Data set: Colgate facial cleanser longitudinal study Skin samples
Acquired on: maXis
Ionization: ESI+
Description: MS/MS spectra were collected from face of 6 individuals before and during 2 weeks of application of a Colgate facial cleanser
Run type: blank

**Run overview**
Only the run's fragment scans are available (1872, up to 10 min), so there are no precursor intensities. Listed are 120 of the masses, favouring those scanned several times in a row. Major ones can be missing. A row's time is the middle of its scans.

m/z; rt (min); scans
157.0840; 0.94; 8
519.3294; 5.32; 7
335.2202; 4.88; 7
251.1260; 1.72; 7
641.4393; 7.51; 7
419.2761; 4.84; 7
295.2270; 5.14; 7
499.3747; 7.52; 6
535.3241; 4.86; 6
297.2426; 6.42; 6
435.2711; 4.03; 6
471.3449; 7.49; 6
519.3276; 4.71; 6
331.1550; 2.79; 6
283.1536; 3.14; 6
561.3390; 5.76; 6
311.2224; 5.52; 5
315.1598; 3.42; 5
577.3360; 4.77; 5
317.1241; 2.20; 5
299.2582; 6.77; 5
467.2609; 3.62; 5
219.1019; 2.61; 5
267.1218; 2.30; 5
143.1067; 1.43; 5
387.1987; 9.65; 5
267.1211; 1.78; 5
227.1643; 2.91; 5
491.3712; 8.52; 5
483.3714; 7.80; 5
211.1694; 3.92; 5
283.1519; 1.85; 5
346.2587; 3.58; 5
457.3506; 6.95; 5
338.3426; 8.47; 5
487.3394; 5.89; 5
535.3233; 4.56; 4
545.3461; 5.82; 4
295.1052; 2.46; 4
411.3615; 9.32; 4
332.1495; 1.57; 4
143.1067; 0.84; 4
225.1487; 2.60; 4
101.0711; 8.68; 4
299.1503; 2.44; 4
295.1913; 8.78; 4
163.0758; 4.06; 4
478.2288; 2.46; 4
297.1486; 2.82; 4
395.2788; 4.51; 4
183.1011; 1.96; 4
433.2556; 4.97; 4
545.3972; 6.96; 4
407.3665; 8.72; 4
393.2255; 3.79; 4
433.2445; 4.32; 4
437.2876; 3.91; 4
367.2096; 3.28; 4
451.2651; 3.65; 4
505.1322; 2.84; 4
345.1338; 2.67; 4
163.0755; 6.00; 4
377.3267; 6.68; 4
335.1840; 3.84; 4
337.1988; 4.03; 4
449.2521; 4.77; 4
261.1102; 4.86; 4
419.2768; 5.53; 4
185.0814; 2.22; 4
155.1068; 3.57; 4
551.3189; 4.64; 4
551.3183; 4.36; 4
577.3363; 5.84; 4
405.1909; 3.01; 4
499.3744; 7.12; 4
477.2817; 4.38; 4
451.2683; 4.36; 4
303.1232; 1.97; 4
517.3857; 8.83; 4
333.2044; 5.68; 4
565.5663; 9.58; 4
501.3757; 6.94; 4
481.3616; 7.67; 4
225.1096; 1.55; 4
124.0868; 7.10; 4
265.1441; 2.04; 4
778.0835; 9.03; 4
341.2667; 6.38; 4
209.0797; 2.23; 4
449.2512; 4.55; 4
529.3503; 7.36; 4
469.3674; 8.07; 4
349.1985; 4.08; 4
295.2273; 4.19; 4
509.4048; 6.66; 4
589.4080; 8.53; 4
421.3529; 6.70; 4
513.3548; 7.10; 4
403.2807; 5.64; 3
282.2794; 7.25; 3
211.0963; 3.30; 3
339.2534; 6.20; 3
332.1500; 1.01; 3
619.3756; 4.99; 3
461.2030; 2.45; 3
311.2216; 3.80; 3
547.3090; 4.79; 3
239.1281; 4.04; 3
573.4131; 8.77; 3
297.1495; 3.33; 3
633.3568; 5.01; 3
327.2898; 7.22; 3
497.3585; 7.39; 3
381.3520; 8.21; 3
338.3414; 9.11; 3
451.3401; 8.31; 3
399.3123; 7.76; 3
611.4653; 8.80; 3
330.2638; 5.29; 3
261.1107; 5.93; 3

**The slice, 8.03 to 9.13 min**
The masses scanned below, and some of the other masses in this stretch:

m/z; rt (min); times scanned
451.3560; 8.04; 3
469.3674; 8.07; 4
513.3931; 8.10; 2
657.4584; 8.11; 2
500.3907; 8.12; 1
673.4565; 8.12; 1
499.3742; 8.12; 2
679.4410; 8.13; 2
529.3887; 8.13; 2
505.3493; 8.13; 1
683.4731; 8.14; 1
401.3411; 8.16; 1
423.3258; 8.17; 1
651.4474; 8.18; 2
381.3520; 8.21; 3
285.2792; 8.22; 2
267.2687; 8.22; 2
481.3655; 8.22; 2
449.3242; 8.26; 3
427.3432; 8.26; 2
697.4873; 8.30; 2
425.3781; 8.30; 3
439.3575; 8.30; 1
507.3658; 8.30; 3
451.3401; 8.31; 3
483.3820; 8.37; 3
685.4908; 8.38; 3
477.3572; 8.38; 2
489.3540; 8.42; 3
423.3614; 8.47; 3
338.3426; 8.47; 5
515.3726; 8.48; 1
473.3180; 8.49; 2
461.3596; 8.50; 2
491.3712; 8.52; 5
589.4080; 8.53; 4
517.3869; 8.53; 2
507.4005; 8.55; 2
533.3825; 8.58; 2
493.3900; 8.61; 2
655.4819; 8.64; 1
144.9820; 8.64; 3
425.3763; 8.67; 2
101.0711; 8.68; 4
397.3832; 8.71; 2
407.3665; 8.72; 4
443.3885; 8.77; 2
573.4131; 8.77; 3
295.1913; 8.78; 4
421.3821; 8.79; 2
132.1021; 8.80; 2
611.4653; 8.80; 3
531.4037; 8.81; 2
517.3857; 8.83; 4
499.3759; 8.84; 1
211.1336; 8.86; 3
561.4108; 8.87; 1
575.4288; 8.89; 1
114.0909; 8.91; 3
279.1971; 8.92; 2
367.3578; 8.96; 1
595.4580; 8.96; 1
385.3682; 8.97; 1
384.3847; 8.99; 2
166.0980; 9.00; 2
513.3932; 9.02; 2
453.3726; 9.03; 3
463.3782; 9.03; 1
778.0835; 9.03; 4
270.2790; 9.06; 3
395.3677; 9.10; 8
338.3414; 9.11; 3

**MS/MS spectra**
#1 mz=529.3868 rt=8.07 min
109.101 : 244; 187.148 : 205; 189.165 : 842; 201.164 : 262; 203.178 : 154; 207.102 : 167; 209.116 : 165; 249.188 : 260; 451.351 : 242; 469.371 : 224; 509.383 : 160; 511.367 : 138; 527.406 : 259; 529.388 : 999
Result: Ion formula C33H53O5+; adduct and structure open. Confidence 0.90.
Peak assignments: 109.101: C8H13+ | 187.148: C14H19+ | 189.165: C14H21+ | 201.164: C15H21+ | 203.178: C15H23+ | 207.102: C12H15O3+ | 209.116: C12H17O3+ | 529.388: C33H53O5+ precursor

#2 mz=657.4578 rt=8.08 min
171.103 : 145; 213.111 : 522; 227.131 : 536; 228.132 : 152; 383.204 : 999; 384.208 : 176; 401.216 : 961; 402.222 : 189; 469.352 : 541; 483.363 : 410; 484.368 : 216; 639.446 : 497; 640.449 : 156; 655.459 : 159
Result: Best ion formula, uncertain: C36H65O10+.
Peak assignments: 213.111: C11H17O4+ | 383.204: C20H31O7+ | 401.216: C20H33O8+ | 469.352: C27H49O6+ | 639.446: C36H63O9+

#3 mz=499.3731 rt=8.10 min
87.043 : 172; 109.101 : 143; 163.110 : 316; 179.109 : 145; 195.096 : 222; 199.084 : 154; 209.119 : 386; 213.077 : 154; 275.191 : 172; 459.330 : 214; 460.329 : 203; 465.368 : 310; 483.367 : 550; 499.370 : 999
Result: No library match. No confident formula. Low-mass fragments fit 109.101 C8H13+, 87.043 C4H7O2+.

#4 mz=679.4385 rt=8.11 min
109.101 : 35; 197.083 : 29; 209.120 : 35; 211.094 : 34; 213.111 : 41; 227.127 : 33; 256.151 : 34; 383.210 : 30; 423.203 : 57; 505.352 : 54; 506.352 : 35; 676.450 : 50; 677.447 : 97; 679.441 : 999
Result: Ion formula C36H64NaO10+; adduct and structure open. This ion alone may not settle the call.

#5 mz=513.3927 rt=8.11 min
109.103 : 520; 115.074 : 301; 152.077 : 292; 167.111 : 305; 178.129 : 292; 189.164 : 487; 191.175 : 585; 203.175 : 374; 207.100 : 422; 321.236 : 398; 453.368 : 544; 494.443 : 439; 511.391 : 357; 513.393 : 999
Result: Best ion formula, uncertain: C33H53O4+. Much of the strong signal is not assigned to this ion.

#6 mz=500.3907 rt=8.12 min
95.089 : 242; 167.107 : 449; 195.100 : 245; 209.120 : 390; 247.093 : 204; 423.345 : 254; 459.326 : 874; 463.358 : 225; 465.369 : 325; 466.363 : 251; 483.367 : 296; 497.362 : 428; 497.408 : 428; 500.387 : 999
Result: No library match. No confident formula. Precursor loses NH3 to 483.367.

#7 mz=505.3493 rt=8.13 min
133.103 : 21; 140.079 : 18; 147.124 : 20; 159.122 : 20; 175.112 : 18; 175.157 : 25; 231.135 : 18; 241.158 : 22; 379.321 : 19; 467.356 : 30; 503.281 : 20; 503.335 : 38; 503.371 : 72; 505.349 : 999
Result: Best ion formula, uncertain: C30H49O6+. A better scan would help confirm this.

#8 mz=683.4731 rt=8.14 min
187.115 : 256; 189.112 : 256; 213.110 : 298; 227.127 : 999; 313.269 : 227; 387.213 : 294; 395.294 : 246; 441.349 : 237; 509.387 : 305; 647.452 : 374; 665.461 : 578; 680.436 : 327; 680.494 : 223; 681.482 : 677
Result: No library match. No confident formula. Precursor loses H2O to 665.461, 2 H2O to 647.452.

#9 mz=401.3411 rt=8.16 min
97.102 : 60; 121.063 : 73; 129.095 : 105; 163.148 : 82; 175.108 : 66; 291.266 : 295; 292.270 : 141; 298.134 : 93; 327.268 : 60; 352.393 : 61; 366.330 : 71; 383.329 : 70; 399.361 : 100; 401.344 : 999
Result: Likely formula C27H44O2 ([M+H]+, ion C27H45O2+).

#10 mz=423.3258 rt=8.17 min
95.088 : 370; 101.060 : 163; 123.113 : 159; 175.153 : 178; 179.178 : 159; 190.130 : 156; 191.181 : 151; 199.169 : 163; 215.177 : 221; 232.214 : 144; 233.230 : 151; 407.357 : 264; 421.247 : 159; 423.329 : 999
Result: Appears at about the same time as scan 9, and together they fit one molecule, C27H44O2, as [M+H]+ there and [M+Na]+ here. Without that clue: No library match. No confident formula.

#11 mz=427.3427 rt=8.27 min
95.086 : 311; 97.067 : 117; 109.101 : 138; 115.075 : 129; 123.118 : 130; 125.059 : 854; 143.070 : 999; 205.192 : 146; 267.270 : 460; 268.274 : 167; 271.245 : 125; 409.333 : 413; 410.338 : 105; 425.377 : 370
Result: Likely formula C25H46O5 ([M+H]+, ion C25H47O5+). Confidence 0.83.
Peak assignments: 95.086: C7H11+ | 109.101: C8H13+ | 115.075: C6H11O2+ | 125.059: C7H9O2+ | 143.070: C7H11O3+ | 267.270: C18H35O+ | 409.333: C25H45O4+

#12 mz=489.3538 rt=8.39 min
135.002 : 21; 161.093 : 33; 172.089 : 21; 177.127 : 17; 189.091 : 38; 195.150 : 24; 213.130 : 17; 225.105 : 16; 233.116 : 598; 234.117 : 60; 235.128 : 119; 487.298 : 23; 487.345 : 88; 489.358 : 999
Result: Likely formula C28H50O5 ([M+Na]+, ion C28H50NaO5+). Confidence 0.94.
Peak assignments: 161.093: C9H14NaO+ | 189.091: C12H13O2+ | 233.116: C14H17O3+ | 235.128: C12H20NaO3+ | 489.358: C28H50NaO5+ precursor

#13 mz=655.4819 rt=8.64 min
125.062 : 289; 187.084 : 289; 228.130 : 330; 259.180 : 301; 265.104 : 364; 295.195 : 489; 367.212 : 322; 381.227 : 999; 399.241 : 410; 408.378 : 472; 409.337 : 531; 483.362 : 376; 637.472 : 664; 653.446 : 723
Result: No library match. No confident formula. Precursor loses H2O to 637.472.

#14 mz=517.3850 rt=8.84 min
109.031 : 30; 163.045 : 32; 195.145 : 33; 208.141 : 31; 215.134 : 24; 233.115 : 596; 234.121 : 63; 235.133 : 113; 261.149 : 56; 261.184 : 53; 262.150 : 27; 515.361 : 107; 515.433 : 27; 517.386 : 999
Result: Likely formula C30H54O5 ([M+Na]+, ion C30H54NaO5+). A better scan would help confirm this. Confidence 0.82.
Peak assignments: 235.133: C14H19O3+ | 261.149: C16H21O3+ | 261.184: C17H25O2+ | 517.386: C30H54NaO5+ precursor

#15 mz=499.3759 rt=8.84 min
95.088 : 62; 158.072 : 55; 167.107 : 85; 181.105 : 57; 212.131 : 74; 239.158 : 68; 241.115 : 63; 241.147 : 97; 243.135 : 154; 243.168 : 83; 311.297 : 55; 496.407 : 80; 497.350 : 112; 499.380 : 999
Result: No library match. No confident formula.

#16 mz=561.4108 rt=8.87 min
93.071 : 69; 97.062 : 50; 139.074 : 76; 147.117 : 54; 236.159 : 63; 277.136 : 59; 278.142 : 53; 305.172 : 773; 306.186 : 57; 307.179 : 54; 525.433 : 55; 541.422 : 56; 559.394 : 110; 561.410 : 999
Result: Best ion formula, uncertain: C32H58NaO6+. Confidence 0.57.
Peak assignments: 93.071: C7H9+ | 97.062: C4H10NaO+ | 139.074: C8H11O2+ | 147.117: C11H15+ | 561.410: C32H58NaO6+ precursor

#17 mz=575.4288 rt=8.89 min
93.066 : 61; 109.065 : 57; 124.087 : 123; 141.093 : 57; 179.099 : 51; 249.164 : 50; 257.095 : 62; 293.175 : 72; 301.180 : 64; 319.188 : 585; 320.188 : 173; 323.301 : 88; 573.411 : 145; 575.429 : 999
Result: Best ion formula, uncertain: C35H59O6+. Confidence 0.57.
Peak assignments: 109.065: C7H9O+ | 249.164: C19H21+ | 293.175: C17H25O4+ | 301.180: C19H25O3+ | 319.188: C19H27O4+ | 575.429: C35H59O6+ precursor

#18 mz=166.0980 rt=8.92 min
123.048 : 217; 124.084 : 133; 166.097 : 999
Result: Best ion formula, uncertain: C8H12N3O+. A better scan would help confirm this.

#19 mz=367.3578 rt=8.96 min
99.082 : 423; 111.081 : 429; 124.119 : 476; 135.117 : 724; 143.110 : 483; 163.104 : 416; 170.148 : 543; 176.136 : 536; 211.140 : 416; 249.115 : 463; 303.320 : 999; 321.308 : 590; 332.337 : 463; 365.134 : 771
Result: Best ion formula, uncertain: C24H47O2+. A better scan would help confirm this. Much of the strong signal is not assigned to this ion.

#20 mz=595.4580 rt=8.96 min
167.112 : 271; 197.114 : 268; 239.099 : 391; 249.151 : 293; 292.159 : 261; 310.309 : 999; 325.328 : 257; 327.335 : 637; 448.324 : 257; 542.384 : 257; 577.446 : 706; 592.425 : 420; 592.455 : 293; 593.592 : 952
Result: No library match. No confident formula. Precursor loses H2O to 577.446.

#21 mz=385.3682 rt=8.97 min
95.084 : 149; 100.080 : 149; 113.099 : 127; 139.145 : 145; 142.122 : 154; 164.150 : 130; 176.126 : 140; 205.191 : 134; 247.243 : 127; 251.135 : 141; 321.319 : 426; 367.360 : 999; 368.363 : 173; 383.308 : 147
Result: Best ion formula, uncertain: C24H49O3+.

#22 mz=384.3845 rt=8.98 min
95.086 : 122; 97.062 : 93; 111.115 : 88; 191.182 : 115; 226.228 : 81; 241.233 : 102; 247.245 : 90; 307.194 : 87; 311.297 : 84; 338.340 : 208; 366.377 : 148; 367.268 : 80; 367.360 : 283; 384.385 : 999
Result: Best ion formula, uncertain: C24H50NO2+.

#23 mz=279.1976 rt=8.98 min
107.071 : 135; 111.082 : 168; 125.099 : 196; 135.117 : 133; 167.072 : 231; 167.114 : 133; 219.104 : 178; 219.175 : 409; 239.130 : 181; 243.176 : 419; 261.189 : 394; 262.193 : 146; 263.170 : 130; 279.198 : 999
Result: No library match. No confident formula. Precursor loses H2O to 261.189, 2 H2O to 243.176, C2H4O2 to 219.175. Low-mass fragments fit 135.117 C10H15+.

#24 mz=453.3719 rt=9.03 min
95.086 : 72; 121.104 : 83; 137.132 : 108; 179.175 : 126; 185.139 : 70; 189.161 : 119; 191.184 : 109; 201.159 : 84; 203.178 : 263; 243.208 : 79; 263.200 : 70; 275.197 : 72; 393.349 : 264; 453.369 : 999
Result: Ion formula C31H49O2+; adduct and structure open. Possibly formed in the source.

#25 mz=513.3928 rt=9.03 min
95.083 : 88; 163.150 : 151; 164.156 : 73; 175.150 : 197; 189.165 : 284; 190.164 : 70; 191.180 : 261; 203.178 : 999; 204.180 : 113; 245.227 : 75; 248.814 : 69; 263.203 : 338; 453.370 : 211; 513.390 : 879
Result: Ion formula C33H53O4+; adduct and structure open. Confidence 0.98. Class: Prenol lipids.
Peak assignments: 189.165: C14H21+ | 191.180: C14H23+ | 203.178: C15H23+ | 245.227: C18H29+ | 453.370: C31H49O2+ | 513.390: C33H53O4+ precursor

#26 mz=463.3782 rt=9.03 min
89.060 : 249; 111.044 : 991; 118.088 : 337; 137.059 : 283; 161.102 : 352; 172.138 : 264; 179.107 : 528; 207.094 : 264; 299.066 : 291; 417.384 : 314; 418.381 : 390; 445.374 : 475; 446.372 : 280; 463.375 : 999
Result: Best ion formula, uncertain: C29H51O4+.

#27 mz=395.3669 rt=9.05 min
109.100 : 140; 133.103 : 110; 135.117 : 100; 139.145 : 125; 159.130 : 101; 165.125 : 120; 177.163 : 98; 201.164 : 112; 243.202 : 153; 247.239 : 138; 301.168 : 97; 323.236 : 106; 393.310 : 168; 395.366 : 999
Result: Best ion formula, uncertain: C29H47+. A better scan would help confirm this.

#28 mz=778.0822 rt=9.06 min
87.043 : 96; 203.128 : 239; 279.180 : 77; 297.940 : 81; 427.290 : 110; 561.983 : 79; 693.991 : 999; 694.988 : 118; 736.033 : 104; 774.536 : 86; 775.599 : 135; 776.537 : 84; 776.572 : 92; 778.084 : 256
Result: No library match. No confident formula. Precursor loses C3H6 to 736.033. Low-mass fragments fit 87.043 C4H7O2+.

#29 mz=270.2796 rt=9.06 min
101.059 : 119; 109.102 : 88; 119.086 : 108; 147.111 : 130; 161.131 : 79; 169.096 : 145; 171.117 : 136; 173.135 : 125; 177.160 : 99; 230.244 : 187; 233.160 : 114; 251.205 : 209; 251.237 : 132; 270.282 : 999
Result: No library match. No confident formula.

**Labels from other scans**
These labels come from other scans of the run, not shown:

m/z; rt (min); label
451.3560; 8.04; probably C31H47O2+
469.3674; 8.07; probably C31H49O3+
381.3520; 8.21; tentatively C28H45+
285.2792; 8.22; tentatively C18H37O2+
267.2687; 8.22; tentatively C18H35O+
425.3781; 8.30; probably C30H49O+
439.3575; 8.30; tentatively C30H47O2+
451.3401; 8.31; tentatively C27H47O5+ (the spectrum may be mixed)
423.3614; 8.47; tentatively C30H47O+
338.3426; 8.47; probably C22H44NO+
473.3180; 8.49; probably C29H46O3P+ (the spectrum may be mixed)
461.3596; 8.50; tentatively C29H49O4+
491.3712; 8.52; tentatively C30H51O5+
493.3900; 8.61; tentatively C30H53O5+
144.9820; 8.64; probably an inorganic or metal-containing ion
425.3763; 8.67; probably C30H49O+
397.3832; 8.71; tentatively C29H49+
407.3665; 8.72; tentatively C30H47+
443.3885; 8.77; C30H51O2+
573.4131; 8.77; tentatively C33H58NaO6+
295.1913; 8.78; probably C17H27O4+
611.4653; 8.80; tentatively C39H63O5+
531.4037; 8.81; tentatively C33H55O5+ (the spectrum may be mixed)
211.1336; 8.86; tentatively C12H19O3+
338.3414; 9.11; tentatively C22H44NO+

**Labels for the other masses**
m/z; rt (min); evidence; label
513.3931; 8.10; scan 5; tentatively C33H53O4+ (the spectrum may be mixed)
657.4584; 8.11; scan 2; tentatively C36H65O10+
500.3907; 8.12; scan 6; unlabelled
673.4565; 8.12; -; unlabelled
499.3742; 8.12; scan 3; unlabelled
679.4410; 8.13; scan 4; probably C36H64NaO10+
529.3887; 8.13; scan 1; C33H53O5+
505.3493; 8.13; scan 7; tentatively C30H49O6+
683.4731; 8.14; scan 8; unlabelled
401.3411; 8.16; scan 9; probably C27H44O2 [M+H]+
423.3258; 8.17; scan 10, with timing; probably [M+Na]+ of the molecule that gives 401.3411 (C27H44O2)
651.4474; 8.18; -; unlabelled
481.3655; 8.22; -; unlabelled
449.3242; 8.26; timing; probably [M+Na]+ of the molecule that gives 427.3432 (C25H46O5)
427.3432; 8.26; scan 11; probably C25H46O5 [M+H]+
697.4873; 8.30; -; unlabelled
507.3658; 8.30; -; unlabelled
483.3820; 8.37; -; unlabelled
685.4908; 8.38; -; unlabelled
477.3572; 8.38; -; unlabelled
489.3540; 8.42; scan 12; probably C28H50O5 [M+Na]+
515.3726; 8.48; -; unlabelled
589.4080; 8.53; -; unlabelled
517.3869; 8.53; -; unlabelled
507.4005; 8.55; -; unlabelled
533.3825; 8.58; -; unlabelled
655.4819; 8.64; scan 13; unlabelled
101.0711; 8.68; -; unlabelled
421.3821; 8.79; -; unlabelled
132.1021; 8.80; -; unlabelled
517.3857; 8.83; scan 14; probably C30H54O5 [M+Na]+
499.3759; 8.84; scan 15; unlabelled
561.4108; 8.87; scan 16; tentatively C32H58NaO6+
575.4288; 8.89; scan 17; tentatively C35H59O6+
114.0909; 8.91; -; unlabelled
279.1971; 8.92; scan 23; unlabelled
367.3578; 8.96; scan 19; tentatively C24H47O2+ (the spectrum may be mixed)
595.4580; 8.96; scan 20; unlabelled
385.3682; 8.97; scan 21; tentatively C24H49O3+
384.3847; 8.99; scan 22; tentatively C24H50NO2+
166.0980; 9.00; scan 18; tentatively C8H12N3O+
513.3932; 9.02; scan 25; C33H53O4+
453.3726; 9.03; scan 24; probably C31H49O2+
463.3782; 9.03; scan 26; tentatively C29H51O4+
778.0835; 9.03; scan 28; unlabelled
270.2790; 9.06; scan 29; unlabelled
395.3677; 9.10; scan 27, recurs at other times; tentatively C29H47+ (perhaps background, or a peak's tail)

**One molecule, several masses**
- At 8.16 min, 2 masses probably come from one molecule, C27H44O2: 401.3411 [M+H]+ and 423.3258 [M+Na]+.
- At 8.26 min, 2 masses probably come from one molecule, C25H46O5: 427.3432 [M+H]+ and 449.3242 [M+Na]+.